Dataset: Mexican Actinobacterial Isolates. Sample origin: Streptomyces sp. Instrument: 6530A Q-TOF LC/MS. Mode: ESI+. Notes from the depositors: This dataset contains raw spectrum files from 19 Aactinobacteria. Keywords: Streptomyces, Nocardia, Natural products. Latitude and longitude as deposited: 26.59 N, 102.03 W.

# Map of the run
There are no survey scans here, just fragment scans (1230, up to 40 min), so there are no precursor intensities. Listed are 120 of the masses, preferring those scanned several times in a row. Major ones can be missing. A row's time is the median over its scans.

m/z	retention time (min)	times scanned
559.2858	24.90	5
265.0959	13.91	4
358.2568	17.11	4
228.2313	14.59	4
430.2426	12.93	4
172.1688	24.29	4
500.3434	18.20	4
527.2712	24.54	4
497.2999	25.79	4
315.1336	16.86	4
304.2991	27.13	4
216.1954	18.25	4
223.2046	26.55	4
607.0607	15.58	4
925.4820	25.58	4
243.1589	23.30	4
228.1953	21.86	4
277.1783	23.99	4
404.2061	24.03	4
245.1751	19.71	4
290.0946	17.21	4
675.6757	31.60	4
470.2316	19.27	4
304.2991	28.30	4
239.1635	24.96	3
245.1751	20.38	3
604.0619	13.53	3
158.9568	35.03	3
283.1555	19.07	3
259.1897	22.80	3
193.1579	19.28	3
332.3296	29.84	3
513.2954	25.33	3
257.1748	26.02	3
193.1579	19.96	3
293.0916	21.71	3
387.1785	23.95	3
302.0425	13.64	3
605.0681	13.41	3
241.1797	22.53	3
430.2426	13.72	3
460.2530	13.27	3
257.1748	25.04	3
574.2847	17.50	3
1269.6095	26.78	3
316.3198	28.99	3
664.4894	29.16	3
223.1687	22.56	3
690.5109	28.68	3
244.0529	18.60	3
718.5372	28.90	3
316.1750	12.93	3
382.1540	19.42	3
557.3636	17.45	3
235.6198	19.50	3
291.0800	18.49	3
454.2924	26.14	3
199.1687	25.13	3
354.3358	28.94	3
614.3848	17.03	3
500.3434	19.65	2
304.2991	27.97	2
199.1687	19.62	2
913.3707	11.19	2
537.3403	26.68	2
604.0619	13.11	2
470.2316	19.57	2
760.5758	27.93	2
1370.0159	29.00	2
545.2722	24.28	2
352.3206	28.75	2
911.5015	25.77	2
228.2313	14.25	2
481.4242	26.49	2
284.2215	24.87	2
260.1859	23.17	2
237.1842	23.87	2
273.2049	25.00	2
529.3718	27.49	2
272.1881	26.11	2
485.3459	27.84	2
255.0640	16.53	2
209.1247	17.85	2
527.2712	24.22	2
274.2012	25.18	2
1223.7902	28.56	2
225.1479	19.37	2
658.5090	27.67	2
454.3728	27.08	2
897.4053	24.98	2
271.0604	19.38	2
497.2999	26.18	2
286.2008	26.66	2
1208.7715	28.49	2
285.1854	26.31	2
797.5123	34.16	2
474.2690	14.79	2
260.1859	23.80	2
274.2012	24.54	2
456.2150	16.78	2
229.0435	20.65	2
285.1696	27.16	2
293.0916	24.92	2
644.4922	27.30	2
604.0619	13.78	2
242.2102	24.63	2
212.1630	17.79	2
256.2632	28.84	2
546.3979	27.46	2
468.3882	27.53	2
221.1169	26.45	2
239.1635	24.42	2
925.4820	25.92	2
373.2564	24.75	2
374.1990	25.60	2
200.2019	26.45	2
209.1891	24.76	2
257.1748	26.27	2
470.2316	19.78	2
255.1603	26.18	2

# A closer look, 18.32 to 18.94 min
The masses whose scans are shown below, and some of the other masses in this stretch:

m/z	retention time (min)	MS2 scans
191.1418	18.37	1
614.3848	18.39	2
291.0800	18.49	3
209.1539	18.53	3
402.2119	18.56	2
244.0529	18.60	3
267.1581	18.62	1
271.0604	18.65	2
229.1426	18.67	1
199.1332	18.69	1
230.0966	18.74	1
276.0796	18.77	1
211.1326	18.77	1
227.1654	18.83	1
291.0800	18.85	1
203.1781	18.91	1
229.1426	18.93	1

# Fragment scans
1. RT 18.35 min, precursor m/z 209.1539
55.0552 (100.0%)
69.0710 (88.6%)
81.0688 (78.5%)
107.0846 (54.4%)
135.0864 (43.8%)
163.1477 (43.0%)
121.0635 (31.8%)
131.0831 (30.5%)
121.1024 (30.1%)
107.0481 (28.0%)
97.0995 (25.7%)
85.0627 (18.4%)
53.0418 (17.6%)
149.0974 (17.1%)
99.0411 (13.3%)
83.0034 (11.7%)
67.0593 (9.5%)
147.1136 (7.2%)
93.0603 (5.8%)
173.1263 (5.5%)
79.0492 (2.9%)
Ion formula C13H21O2+; adduct and structure open. Confidence 0.96.
Annotated peaks:
  55.0552: C4H7+
  69.0710: C5H9+
  81.0688: C6H9+
  85.0627: C5H9O+
  97.0995: C7H13+
  107.0481: C7H7O+
  107.0846: C8H11+
  121.0635: C8H9O+
  121.1024: C9H13+
  149.0974: C10H13O+
  163.1477: C12H19+

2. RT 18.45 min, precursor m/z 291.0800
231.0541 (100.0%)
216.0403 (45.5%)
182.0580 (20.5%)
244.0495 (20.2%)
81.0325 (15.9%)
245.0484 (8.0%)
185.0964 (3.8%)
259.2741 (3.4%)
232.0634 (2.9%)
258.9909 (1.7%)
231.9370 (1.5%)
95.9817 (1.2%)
Ion formula C14H15N2O3S+; adduct and structure open. This scan alone may not settle the call. Much of the strong signal is not assigned to this ion.

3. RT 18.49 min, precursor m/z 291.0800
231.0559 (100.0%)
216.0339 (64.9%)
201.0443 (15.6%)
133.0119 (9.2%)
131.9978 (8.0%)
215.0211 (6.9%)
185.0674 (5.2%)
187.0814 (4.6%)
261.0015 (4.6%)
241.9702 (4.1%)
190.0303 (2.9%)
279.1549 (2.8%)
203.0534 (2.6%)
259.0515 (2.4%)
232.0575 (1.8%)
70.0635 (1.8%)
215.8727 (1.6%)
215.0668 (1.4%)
Likely formula C14H14N2O3S ([M+H]+, ion C14H15N2O3S+). Confidence 0.93.
Annotated peaks:
  133.0119: C8H5S+
  231.0559: C12H11N2OS+

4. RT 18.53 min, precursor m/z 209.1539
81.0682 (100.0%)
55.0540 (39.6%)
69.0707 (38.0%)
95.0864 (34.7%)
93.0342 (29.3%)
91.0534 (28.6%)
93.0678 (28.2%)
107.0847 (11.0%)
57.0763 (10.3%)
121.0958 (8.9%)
Ion formula C13H21O2+; adduct and structure open. Confidence 0.97.
Annotated peaks:
  55.0540: C4H7+
  69.0707: C5H9+
  81.0682: C6H9+
  91.0534: C7H7+
  93.0342: C6H5O+
  95.0864: C7H11+
  107.0847: C8H11+

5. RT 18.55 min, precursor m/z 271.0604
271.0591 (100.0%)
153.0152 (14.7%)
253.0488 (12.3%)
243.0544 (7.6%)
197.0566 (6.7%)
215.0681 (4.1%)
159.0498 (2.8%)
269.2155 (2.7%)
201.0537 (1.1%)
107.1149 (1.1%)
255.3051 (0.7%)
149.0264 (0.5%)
Ion formula C15H11O5+; adduct and structure open.

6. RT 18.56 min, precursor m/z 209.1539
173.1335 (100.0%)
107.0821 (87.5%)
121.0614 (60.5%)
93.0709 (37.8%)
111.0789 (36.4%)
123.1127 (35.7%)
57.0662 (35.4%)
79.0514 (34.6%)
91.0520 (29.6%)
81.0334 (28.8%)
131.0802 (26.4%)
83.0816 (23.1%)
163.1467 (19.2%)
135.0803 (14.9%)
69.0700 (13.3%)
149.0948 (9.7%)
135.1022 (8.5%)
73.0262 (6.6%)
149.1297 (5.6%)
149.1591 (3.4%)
Ion formula C13H21O2+; adduct and structure open. Much of the strong signal is not assigned to this ion.

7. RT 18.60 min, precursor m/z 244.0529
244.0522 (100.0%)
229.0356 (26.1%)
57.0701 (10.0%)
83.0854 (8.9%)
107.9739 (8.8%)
Tentative composition C12H10N3OS+. May be an in-source fragment.

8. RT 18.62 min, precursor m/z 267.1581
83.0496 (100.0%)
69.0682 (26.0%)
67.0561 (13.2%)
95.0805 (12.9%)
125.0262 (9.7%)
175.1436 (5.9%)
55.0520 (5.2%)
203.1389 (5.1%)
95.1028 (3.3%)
Tentative composition C15H23O4+. Confidence 0.65.
Annotated peaks:
  69.0682: C5H9+
  83.0496: C5H7O+

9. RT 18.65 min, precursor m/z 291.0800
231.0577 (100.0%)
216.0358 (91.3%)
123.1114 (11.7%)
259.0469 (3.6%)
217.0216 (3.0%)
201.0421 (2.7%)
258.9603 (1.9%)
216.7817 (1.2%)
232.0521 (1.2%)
Likely formula C14H14N2O3S ([M+H]+, ion C14H15N2O3S+). Confidence 0.95.
Annotated peaks:
  231.0577: C12H11N2OS+

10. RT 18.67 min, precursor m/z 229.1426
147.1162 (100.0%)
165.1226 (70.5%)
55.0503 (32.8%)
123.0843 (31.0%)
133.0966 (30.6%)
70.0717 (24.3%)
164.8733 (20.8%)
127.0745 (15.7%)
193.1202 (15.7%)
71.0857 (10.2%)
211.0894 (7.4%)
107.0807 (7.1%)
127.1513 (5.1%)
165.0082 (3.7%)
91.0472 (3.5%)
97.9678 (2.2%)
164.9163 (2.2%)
Losses from the precursor: 2 H2O to 193.1202. Small ions: 71.0857 C5H11+.

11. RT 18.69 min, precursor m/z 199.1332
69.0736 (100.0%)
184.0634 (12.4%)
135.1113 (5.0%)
Ion formula C11H19O3+; adduct and structure open. This scan alone may not settle the call. Much of the strong signal is not assigned to this ion.

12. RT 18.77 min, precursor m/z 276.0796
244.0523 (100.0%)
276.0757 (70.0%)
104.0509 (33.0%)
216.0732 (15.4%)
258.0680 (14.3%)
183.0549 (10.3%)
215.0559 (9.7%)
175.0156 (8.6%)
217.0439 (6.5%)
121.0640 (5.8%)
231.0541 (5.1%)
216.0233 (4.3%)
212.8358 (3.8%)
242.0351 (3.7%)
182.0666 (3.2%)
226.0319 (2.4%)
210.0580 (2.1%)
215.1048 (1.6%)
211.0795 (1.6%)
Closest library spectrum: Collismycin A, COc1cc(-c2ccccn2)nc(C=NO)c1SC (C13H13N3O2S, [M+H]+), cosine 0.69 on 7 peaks; too weak to name it. Formula candidates: C13H14N3O2S+ 0.81. The first would be C13H13N3O2S as [M+H]+. Under C13H14N3O2S+: fragments: 258.0680 C13H12N3OS+, 244.0523 C12H10N3OS+, 217.0439 C11H9N2OS+, 216.0233 C10H6N3OS+, 183.0549 C11H7N2O+, 121.0640 C8H9O+. Losses from the precursor: H2O to 258.0680, CH4O to 244.0523.

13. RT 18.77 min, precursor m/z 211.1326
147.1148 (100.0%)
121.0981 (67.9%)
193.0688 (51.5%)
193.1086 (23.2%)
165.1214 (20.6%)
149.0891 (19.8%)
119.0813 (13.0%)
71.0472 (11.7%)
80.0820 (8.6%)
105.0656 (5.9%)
Losses from the precursor: CH2O2 + H2O to 147.1148.

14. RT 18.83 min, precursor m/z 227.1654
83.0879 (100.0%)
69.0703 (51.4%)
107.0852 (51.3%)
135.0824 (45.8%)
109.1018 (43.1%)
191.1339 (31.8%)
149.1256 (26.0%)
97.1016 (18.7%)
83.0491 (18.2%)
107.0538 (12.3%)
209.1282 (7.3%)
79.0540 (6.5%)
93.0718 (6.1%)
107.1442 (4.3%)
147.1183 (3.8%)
Tentative composition C13H23O3+. Much of the strong signal is not assigned to this ion.

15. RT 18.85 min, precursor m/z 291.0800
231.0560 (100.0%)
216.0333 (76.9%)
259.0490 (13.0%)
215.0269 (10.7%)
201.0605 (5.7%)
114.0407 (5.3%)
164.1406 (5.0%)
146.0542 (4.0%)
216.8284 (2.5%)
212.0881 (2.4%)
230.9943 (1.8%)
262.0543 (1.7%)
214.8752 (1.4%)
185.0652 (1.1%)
Likely formula C14H14N2O3S ([M+H]+, ion C14H15N2O3S+). Confidence 0.94.
Annotated peaks:
  215.0269: C11H7N2OS+
  231.0560: C12H11N2OS+

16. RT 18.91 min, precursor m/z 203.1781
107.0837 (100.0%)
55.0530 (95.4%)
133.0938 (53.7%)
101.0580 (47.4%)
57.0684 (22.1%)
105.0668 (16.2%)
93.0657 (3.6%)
Tentative composition C15H23+. This scan alone may not settle the call. Confidence 0.61.
Annotated peaks:
  55.0530: C4H7+
  57.0684: C4H9+
  107.0837: C8H11+

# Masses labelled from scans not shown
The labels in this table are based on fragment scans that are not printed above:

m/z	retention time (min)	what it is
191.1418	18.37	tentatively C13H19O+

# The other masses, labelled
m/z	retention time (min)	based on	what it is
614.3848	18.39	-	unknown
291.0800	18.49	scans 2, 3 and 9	probably C14H14N2O3S [M+H]+
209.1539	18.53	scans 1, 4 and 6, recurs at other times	C13H21O2+ (perhaps background, or a peak's tail)
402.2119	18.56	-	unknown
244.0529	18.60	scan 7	tentatively C12H10N3OS+
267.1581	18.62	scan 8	tentatively C15H23O4+
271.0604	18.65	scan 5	probably C15H11O5+
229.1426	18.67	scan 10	unknown
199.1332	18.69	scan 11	probably C11H19O3+ (the spectrum may be mixed)
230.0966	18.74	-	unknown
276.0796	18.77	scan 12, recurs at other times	unknown (perhaps background, or a peak's tail)
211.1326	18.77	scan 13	unknown
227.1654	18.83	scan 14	tentatively C13H23O3+ (the spectrum may be mixed)
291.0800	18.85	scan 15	probably C14H14N2O3S [M+H]+
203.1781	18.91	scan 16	tentatively C15H23+
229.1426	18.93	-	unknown